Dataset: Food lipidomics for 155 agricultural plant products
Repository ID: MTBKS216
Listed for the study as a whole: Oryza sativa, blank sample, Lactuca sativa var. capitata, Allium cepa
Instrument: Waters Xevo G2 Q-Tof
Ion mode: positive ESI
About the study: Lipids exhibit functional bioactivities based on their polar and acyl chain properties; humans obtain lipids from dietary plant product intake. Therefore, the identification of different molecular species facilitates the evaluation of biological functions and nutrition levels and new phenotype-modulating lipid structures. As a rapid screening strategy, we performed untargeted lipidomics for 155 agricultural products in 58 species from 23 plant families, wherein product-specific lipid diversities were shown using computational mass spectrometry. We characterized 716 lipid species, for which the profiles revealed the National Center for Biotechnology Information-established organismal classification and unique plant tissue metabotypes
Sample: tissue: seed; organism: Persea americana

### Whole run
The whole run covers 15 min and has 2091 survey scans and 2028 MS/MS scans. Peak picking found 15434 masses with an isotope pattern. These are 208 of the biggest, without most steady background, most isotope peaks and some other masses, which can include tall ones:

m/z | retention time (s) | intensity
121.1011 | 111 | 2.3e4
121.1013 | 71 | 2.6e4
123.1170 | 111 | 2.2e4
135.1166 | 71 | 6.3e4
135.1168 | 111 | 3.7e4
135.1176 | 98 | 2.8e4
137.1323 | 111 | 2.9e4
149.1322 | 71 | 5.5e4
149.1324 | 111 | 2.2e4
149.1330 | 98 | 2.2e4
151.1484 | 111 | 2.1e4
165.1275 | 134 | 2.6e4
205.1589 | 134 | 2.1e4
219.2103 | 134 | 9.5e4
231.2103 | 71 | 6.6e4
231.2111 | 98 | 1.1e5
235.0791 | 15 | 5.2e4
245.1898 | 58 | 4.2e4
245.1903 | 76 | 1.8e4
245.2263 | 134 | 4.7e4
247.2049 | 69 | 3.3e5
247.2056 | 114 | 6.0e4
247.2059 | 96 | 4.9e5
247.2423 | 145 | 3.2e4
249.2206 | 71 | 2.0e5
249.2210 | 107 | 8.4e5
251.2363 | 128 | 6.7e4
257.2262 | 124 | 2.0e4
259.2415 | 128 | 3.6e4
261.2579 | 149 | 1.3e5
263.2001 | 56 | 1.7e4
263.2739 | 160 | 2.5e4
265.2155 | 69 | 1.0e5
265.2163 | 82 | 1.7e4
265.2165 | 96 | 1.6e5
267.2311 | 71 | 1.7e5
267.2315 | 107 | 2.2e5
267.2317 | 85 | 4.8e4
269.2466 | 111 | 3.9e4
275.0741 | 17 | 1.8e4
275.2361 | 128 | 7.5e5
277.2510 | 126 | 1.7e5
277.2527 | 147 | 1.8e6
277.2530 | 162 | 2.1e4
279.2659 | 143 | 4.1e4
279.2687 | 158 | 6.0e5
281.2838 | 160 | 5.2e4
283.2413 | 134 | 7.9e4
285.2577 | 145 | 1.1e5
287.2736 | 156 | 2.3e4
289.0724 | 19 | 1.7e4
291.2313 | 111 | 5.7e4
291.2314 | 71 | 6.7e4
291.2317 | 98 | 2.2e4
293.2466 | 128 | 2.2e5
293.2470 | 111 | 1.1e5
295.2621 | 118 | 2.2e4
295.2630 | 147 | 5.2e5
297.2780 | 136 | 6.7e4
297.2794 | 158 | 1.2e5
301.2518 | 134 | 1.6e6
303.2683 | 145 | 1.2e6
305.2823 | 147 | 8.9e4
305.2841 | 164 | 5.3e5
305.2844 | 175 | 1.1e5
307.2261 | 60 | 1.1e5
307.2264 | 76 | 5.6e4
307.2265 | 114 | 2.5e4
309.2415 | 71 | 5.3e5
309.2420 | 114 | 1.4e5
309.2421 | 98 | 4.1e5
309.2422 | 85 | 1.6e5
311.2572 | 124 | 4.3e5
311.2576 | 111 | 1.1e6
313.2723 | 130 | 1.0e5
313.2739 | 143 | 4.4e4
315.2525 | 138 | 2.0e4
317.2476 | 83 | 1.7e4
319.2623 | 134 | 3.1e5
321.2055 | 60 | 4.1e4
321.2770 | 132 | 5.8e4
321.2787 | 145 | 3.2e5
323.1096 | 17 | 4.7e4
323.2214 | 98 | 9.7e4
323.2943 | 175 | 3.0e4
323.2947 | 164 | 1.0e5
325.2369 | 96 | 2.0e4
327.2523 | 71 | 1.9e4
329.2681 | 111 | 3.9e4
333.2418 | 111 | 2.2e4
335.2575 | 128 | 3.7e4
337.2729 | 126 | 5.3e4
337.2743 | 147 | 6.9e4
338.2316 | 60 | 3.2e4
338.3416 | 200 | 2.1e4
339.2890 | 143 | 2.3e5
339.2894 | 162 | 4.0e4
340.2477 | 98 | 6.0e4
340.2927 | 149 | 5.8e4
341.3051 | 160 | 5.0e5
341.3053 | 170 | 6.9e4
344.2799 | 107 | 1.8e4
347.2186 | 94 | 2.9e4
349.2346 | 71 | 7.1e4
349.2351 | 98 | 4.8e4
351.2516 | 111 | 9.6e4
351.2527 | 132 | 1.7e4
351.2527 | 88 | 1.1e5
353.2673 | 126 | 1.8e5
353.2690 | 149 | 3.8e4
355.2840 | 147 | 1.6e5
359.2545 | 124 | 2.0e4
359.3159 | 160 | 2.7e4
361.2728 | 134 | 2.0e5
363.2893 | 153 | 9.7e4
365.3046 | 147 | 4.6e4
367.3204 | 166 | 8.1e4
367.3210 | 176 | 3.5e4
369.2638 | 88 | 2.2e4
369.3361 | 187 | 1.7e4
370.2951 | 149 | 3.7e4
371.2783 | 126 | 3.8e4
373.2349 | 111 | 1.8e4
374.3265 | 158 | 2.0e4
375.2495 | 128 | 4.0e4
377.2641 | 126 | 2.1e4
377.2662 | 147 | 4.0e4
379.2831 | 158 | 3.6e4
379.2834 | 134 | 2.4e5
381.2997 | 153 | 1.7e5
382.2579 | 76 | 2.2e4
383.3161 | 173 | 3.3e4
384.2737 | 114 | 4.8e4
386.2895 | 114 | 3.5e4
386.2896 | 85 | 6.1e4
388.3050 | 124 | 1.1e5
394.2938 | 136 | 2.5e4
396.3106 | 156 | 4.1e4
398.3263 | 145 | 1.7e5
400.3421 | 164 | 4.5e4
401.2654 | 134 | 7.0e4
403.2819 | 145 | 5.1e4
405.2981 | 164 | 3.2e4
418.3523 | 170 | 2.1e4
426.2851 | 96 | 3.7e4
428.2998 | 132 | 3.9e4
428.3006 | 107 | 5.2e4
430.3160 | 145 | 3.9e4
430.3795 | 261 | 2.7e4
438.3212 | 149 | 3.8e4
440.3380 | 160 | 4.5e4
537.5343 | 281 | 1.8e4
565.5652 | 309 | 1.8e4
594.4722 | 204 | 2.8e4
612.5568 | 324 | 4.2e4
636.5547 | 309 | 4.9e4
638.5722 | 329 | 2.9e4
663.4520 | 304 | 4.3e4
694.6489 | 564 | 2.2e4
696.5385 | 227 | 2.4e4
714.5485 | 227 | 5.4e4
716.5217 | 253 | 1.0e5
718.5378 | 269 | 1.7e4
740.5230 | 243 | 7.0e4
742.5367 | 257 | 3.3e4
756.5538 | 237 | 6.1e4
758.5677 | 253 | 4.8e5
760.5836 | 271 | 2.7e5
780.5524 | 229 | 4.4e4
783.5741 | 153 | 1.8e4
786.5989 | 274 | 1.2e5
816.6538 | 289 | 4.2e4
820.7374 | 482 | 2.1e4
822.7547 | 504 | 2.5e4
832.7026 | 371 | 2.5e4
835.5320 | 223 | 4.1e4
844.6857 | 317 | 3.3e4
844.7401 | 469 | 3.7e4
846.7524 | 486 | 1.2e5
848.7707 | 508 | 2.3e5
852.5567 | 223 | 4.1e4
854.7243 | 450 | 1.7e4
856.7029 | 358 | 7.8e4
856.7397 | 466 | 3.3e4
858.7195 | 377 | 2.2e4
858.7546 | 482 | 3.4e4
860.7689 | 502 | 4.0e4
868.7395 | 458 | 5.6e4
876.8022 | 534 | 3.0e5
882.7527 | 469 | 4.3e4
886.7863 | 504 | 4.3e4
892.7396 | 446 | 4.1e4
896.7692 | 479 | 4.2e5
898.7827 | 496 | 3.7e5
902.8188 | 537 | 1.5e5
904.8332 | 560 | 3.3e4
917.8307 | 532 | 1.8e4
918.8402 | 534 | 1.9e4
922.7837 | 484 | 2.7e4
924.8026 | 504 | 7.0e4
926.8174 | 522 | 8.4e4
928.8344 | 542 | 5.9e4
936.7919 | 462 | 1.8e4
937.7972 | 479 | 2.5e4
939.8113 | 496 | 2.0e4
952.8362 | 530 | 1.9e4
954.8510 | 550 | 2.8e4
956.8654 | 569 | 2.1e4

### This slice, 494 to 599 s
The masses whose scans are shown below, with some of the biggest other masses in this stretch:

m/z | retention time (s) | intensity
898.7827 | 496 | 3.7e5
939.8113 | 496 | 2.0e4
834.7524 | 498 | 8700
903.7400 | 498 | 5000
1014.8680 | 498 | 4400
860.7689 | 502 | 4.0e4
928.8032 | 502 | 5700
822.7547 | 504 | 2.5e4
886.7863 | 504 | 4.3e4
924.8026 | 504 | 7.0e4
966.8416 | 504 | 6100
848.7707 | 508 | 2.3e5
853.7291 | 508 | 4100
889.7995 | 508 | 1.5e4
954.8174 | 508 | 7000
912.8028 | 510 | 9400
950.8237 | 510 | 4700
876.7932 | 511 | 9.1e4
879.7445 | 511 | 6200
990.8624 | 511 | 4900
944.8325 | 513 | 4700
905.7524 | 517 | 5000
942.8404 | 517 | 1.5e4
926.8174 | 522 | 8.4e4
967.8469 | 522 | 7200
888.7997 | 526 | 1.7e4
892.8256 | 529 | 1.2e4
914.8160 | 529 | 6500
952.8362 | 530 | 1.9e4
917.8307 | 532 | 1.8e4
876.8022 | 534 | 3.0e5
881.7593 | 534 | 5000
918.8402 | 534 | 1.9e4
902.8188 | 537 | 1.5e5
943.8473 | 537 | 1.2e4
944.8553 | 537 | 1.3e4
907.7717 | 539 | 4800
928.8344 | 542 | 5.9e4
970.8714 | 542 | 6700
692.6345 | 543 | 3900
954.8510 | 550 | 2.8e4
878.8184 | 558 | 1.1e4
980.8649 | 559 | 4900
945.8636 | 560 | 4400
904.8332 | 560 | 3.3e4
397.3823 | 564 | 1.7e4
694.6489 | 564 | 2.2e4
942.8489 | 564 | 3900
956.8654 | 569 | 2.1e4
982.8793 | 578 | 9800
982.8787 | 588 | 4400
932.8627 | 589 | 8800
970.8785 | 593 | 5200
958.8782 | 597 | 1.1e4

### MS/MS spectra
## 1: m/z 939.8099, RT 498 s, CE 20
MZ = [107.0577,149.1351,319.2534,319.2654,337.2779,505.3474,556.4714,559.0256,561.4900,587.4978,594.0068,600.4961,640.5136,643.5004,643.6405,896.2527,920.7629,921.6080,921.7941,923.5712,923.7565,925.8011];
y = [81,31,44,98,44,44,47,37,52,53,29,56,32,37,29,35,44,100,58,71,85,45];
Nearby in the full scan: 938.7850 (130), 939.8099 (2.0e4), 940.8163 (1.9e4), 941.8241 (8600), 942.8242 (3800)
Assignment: Ion formula probably C59H107N2O6+. Another ion of the same compound would help confirm this. Estimated probability 0.87.
Fragment ions: 319.2654 = C21H35O2+; 337.2779 = C24H35N+•; 505.3474 = C37H45O+; 556.4714 = C36H62NO3+; 561.4900 = C36H65O4+; 587.4978 = C33H67N2O6+; 600.4961 = C38H66NO4+; 640.5136 = C40H68N2O4+•; 643.5004 = C39H67N2O5+; 643.6405 = C44H83O2+; 925.8011 = C58H105N2O6+ loss of CH2

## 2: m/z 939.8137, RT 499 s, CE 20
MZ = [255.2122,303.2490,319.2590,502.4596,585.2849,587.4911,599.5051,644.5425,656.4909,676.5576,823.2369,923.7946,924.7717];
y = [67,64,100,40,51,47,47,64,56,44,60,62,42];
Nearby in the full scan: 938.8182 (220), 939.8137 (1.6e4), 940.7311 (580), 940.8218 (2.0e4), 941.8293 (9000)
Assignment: Ion formula probably C59H107N2O6+. Another ion of the same compound would help confirm this. Estimated probability 0.88.
Fragment ions: 255.2122 = C19H27+; 319.2590 = C16H35N2O4+; 587.4911 = C37H65NO4+•; 599.5051 = C39H67O4+; 656.4909 = C40H66NO6+; 923.7946 = C59H105NO6+•

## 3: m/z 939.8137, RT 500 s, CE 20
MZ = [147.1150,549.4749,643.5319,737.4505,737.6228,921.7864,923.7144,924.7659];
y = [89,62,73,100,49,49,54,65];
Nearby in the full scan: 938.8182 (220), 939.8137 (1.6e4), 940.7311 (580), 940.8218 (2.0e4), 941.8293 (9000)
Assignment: Ion formula probably C59H107N2O6+. Another ion of the same compound would help confirm this.

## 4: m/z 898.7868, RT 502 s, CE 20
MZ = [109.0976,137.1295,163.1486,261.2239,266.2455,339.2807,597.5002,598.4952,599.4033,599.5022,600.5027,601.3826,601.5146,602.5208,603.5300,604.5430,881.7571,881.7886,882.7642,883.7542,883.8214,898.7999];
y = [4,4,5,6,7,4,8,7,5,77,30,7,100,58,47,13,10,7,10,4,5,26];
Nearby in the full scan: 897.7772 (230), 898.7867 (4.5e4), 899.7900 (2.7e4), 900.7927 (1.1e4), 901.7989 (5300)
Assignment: Ion formula C57H104NO6+; adduct and structure open. A better scan would help confirm this.

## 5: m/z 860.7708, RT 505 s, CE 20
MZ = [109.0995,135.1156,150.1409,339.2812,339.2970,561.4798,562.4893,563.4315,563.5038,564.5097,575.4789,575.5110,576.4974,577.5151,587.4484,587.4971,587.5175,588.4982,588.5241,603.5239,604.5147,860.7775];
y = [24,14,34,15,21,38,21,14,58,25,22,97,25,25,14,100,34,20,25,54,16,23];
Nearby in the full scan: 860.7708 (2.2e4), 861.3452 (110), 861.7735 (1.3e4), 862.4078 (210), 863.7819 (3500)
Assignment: Ion formula C54H102NO6+; adduct and structure open. A better scan would help confirm this.

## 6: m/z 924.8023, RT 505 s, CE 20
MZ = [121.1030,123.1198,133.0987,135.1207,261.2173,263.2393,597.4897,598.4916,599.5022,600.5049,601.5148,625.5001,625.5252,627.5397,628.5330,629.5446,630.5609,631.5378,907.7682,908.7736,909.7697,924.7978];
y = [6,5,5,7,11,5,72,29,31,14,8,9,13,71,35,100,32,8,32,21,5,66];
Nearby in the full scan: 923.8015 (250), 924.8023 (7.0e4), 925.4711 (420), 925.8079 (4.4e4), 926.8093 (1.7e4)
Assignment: Ion formula C59H106NO6+; adduct and structure open. Estimated probability 1.00.
Fragment ions: 597.4897 = C39H65O4+; 599.5022 = C39H67O4+; 628.5330 = C40H70NO4+; 630.5609 = C41H74O4+•; 908.7736 = C58H102NO6+ loss of CH4; 924.7978 = C59H106NO6+ precursor

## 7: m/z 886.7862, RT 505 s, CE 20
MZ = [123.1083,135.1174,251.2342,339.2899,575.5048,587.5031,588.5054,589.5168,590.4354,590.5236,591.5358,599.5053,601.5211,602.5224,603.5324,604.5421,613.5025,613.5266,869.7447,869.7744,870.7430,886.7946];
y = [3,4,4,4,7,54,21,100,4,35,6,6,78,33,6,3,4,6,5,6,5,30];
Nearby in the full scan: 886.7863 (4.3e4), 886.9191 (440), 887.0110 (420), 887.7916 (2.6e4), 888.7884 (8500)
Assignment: Lipid: TG 53:4 (C56H100O6, [M+NH4]+).
Fragment ions: 339.2899 = C21H39O3+; 575.5048 = C37H67O4+; 587.5031 = C38H67O4+; 589.5168 = C38H69O4+; 590.5236 = C38H70O4+•; 591.5358 = C38H71O4+; 599.5053 = C39H67O4+; 601.5211 = C39H69O4+; 603.5324 = C39H71O4+; 886.7946 = C56H104NO6+ precursor

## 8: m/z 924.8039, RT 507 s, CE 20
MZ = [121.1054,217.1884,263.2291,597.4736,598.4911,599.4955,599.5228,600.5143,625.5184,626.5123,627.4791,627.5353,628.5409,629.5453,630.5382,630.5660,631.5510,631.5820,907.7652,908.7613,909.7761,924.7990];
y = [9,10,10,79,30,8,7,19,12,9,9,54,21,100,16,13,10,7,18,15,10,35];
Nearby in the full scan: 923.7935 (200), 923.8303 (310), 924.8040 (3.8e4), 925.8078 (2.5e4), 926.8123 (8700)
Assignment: Ion formula C59H106NO6+; adduct and structure open.

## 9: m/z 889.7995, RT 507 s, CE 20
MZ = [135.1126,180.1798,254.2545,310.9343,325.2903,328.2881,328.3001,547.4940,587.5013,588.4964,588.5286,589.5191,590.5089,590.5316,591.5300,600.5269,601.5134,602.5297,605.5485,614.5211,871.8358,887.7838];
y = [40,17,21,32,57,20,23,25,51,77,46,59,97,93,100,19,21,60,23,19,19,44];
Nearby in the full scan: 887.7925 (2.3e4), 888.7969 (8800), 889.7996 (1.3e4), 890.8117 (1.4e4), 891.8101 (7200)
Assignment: Ion formula probably C55H105N2O6+. Another ion of the same compound would help confirm this. Estimated probability 0.53.
Fragment ions: 325.2903 = C24H37+; 328.2881 = C22H36N2+•; 328.3001 = C23H38N+; 547.4940 = C32H67O6+; 588.4964 = C37H66NO4+; 590.5316 = C34H72NO6+; 591.5300 = C33H71N2O6+; 601.5134 = C34H69N2O6+; 602.5297 = C39H70O4+•

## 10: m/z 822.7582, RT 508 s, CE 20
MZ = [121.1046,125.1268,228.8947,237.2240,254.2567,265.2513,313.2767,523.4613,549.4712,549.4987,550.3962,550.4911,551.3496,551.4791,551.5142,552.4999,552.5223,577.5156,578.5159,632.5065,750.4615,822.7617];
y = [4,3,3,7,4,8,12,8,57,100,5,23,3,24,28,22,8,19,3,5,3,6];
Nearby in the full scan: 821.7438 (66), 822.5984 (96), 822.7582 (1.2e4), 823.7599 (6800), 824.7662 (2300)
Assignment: Ion formula probably C51H100NO6+.

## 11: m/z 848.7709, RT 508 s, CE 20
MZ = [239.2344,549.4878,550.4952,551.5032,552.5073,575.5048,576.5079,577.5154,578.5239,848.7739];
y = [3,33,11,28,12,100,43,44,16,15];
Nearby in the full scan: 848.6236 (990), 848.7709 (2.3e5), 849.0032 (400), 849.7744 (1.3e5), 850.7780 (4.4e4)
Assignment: Level 3: TG 50:2 | C53H98O6 | [M+NH4]+.
Fragment ions: 549.4878 = C35H65O4+; 551.5032 = C35H67O4+; 575.5048 = C37H67O4+; 577.5154 = C37H69O4+; 848.7739 = C53H102NO6+ precursor

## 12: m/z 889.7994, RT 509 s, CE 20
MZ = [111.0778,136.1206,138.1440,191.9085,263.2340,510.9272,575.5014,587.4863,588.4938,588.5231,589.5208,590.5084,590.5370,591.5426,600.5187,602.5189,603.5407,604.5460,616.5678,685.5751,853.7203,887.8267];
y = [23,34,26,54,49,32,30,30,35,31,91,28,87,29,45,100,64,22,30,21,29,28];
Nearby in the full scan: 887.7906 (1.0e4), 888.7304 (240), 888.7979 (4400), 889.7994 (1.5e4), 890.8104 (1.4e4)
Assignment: Ion formula probably C55H105N2O6+. Another ion of the same compound would help confirm this. Estimated probability 0.77.
Fragment ions: 263.2340 = C13H31N2O3+; 589.5208 = C38H69O4+; 590.5370 = C34H72NO6+; 600.5187 = C35H70NO6+; 616.5678 = C40H74NO3+

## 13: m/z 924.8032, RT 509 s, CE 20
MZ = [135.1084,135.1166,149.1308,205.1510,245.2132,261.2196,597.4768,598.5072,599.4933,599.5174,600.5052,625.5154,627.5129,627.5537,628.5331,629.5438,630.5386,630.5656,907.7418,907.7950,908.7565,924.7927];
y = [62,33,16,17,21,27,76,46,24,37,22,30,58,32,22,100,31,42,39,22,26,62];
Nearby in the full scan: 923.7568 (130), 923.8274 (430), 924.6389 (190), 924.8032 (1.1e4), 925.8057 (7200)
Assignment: Ion formula probably C59H106NO6+.

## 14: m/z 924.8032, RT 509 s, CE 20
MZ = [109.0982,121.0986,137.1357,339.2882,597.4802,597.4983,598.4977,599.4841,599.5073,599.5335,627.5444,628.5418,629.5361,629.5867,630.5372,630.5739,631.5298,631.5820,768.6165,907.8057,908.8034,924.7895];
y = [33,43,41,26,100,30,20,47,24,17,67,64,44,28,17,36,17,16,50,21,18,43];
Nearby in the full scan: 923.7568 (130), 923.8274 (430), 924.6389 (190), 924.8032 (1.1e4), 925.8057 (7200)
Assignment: Ion formula C59H106NO6+; adduct and structure open. Estimated probability 0.91.
Fragment ions: 339.2882 = C21H39O3+; 598.4977 = C39H66O4+•; 599.5073 = C39H67O4+; 628.5418 = C41H72O4+•; 629.5361 = C40H71NO4+•; 629.5867 = C42H77O3+; 630.5739 = C45H74O+•; 631.5298 = C40H71O5+; 631.5820 = C45H75O+; 768.6165 = C48H82NO6+

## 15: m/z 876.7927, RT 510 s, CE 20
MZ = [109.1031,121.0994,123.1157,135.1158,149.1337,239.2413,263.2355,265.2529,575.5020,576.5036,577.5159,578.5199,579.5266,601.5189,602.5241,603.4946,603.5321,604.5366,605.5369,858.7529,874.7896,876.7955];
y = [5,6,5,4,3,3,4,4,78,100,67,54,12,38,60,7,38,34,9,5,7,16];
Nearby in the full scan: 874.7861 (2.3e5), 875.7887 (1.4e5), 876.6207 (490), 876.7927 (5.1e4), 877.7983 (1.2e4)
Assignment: Ion formula C55H104NO6+; adduct and structure open. Estimated probability 0.97. Likely class: Glycerolipids. What was isolated is the M+2 isotope of that ion.

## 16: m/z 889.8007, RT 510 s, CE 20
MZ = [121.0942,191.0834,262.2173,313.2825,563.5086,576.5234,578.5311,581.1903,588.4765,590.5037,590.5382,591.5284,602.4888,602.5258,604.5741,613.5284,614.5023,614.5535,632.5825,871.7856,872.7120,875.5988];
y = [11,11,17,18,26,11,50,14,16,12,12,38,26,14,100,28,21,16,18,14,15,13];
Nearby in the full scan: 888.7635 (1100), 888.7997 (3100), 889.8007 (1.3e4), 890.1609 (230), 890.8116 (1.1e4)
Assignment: Ion formula probably C55H105N2O6+. Another ion of the same compound would help confirm this.

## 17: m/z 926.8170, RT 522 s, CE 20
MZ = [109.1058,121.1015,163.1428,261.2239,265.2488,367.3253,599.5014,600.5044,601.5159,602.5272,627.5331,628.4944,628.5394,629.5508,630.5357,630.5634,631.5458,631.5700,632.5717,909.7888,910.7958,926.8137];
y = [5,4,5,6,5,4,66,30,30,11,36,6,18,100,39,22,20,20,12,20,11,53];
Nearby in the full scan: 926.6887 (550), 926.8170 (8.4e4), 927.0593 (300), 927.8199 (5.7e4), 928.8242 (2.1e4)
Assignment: Ion formula C59H108NO6+; adduct and structure open. Estimated probability 1.00. Likely class: Glycerolipids.
Fragment ions: 599.5014 = C39H67O4+; 601.5159 = C39H69O4+; 602.5272 = C39H70O4+•; 627.5331 = C41H71O4+; 628.4944 = C39H66NO5+; 629.5508 = C41H73O4+; 630.5634 = C37H76NO6+; 631.5700 = C41H75O4+; 632.5717 = C41H76O4+•; 909.7888 = C59H105O6+ loss of NH3; 910.7958 = C59H106O6+•; 926.8137 = C59H108NO6+ precursor

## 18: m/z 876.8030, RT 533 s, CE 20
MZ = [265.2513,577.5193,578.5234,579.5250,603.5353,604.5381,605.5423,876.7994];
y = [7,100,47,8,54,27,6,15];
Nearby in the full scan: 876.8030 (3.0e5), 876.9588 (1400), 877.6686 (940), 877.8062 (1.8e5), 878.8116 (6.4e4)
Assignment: Level 3: TG 52:2 | C55H102O6 | [M+NH4]+.
Fragment ions: 265.2513 = C18H33O+; 577.5193 = C37H69O4+; 603.5353 = C39H71O4+; 876.7994 = C55H106NO6+ precursor

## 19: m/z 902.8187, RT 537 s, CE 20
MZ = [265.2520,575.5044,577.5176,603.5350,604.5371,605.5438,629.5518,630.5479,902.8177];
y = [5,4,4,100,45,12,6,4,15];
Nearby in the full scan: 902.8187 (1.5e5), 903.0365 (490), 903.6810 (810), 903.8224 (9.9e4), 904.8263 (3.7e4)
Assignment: [M+NH4]+ of TG 54:3, C57H104O6 (rule-based lipid annotation). Only the total of carbons and double bonds is known.
Fragment ions: 265.2520 = C18H33O+; 603.5350 = C39H71O4+; 629.5518 = C41H73O4+; 902.8177 = C57H108NO6+ precursor

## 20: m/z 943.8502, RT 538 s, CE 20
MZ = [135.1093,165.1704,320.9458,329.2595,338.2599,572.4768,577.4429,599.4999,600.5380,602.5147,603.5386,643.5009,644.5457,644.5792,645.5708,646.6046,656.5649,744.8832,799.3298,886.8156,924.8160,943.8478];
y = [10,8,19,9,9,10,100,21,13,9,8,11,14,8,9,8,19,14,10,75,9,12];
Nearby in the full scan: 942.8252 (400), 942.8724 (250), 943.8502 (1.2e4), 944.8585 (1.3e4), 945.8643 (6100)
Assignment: Ion formula C59H111N2O6+; adduct and structure open. Another ion of the same compound would help confirm this. Estimated probability 0.92.
Fragment ions: 329.2595 = C21H33N2O+; 577.4429 = C35H61O6+; 600.5380 = C39H70NO3+; 602.5147 = C38H68NO4+; 603.5386 = C39H71O4+; 644.5457 = C40H72N2O4+•; 644.5792 = C38H78NO6+; 656.5649 = C42H74NO4+; 886.8156 = C56H106N2O5+•; 943.8478 = C59H111N2O6+ precursor

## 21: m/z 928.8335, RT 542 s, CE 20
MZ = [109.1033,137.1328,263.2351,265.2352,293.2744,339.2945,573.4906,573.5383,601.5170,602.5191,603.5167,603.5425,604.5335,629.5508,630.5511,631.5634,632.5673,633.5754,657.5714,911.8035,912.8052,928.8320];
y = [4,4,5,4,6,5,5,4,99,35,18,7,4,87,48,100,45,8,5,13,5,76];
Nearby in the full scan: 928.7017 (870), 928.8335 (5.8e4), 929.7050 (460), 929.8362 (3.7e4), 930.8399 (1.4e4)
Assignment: Lipid: TG 56:4 (C59H106O6, [M+NH4]+).
Fragment ions: 137.1328 = C10H17+; 263.2351 = C18H31O+; 573.4906 = C37H65O4+; 601.5170 = C39H69O4+; 604.5335 = C38H70NO4+; 629.5508 = C41H73O4+; 631.5634 = C41H75O4+; 911.8035 = C59H107O6+ loss of NH3; 928.8320 = C59H110NO6+ precursor

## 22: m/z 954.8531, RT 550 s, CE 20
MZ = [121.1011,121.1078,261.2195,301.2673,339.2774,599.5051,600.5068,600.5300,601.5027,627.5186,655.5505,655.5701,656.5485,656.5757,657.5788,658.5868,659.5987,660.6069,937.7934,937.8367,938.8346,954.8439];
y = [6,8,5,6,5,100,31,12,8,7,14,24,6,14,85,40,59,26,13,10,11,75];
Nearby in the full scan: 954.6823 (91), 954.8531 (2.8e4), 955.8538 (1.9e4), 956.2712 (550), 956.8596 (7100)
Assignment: Lipid: TG 58:5 (C61H108O6, [M+NH4]+).
Fragment ions: 261.2195 = C18H29O+; 599.5051 = C39H67O4+; 655.5505 = C42H73NO4+•; 655.5701 = C43H75O4+; 656.5757 = C43H76O4+•; 657.5788 = C43H77O4+; 658.5868 = C43H78O4+•; 659.5987 = C43H79O4+; 660.6069 = C43H80O4+•; 938.8346 = C61H110O6+•; 954.8439 = C61H112NO6+ precursor

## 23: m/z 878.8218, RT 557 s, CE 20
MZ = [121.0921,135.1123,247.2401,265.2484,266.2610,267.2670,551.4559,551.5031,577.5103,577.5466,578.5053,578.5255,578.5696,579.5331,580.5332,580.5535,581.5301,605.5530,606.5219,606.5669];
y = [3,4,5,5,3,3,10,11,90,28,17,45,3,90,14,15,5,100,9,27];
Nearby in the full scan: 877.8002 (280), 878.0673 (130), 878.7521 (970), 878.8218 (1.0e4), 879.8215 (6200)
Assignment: Ion formula C55H108NO6+; adduct and structure open. Estimated probability 1.00.
Fragment ions: 551.5031 = C35H67O4+; 577.5103 = C36H67NO4+•; 579.5331 = C37H71O4+; 580.5332 = C36H70NO4+; 605.5530 = C39H73O4+

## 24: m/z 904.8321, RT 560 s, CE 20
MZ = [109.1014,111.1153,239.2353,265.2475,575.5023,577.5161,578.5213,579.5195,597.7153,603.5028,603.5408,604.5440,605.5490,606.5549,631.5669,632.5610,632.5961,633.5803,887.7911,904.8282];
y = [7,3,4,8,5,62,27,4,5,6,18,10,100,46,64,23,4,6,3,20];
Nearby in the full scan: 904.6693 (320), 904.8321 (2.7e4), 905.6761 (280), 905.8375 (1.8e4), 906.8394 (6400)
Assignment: Ion formula C57H110NO6+; adduct and structure open. Estimated probability 1.00.
Fragment ions: 109.1014 = C8H13+; 575.5023 = C37H67O4+; 577.5161 = C37H69O4+; 605.5490 = C39H73O4+; 631.5669 = C41H75O4+; 632.5610 = C40H74NO4+; 632.5961 = C41H78NO3+; 633.5803 = C41H77O4+; 904.8282 = C57H110NO6+ precursor

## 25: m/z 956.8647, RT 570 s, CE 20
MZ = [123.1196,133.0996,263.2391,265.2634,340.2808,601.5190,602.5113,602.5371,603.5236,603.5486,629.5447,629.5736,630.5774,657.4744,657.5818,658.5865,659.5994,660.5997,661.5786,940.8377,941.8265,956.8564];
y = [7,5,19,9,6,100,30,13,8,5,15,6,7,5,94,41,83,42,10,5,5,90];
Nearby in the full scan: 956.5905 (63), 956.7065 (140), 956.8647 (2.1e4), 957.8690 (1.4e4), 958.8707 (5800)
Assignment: Ion formula C61H114NO6+; adduct and structure open. Estimated probability 1.00.
Fragment ions: 601.5190 = C39H69O4+; 602.5113 = C38H68NO4+; 602.5371 = C35H72NO6+; 629.5736 = C38H77O6+; 657.5818 = C43H77O4+; 659.5994 = C43H79O4+; 661.5786 = C42H77O5+; 940.8377 = C60H110NO6+ loss of CH4; 956.8564 = C61H114NO6+ precursor

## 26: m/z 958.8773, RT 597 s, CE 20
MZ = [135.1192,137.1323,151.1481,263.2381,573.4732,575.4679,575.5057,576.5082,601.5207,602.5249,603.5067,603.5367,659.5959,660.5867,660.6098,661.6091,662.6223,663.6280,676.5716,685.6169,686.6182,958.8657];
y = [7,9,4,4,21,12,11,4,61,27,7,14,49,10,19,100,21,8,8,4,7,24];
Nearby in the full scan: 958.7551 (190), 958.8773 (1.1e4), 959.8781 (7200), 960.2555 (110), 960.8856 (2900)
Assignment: Ion formula C61H116NO6+; adduct and structure open. Estimated probability 1.00.
Fragment ions: 137.1323 = C10H17+; 151.1481 = C11H19+; 263.2381 = C18H31O+; 573.4732 = C36H63NO4+•; 575.4679 = C36H63O5+; 575.5057 = C37H67O4+; 601.5207 = C39H69O4+; 603.5367 = C39H71O4+; 659.5959 = C43H79O4+; 660.6098 = C39H82NO6+; 661.6091 = C43H81O4+; 685.6169 = C45H81O4+

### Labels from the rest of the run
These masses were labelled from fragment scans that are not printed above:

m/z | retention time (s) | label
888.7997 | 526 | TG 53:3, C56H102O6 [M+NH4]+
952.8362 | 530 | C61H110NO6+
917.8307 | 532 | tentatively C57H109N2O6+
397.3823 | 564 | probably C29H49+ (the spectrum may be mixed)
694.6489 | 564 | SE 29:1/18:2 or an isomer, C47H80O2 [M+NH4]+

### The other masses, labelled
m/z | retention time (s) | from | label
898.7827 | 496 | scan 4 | probably C57H104NO6+
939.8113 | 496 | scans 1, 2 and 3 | tentatively C59H107N2O6+
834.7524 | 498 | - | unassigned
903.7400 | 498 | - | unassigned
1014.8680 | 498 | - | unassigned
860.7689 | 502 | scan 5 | probably C54H102NO6+
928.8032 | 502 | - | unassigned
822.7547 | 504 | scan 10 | tentatively C51H100NO6+
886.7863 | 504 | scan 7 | TG 53:4, C56H100O6 [M+NH4]+
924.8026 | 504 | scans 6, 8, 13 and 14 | C59H106NO6+
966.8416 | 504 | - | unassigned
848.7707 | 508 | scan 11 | TG 50:2, C53H98O6 [M+NH4]+
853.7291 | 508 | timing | probably [M+Na]+ of the molecule that gives 848.7707 (TG 50:2)
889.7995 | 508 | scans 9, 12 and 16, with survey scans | probably an isotope peak of 886.7863, and not the ion that its scan alone suggests
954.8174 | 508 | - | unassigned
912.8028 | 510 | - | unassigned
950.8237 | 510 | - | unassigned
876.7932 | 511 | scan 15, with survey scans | probably an isotope peak of 874.7856
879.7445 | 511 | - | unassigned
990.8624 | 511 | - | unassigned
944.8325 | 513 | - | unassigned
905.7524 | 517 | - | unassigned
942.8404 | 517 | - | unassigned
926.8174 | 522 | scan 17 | C59H108NO6+
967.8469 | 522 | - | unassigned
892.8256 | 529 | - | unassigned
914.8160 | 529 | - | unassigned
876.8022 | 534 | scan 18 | TG 52:2, C55H102O6 [M+NH4]+
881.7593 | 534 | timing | probably [M+Na]+ of the molecule that gives 876.8022 (TG 52:2)
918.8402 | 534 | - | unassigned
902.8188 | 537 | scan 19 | TG 54:3, C57H104O6 [M+NH4]+
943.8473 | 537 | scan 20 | probably C59H111N2O6+
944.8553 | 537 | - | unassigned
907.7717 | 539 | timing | probably [M+Na]+ of the molecule that gives 902.8188 (TG 54:3)
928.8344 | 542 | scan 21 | TG 56:4, C59H106O6 [M+NH4]+
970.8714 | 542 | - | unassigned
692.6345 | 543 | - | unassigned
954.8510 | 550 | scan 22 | TG 58:5, C61H108O6 [M+NH4]+
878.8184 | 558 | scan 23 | C55H108NO6+
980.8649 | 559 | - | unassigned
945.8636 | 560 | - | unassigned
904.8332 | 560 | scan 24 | C57H110NO6+
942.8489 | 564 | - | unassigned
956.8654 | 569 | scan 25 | C61H114NO6+
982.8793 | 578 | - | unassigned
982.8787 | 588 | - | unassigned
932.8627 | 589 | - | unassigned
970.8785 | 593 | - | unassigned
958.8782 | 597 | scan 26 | C61H116NO6+

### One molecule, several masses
- At 508 s, 2 masses probably come from one molecule, TG 50:2 (C53H98O6): 848.7707 [M+NH4]+ and 853.7291 [M+Na]+.
- At 534 s, 2 masses probably come from one molecule, TG 52:2 (C55H102O6): 876.8022 [M+NH4]+ and 881.7593 [M+Na]+.
- At 537 s, 2 masses probably come from one molecule, TG 54:3 (C57H104O6): 902.8188 [M+NH4]+ and 907.7717 [M+Na]+.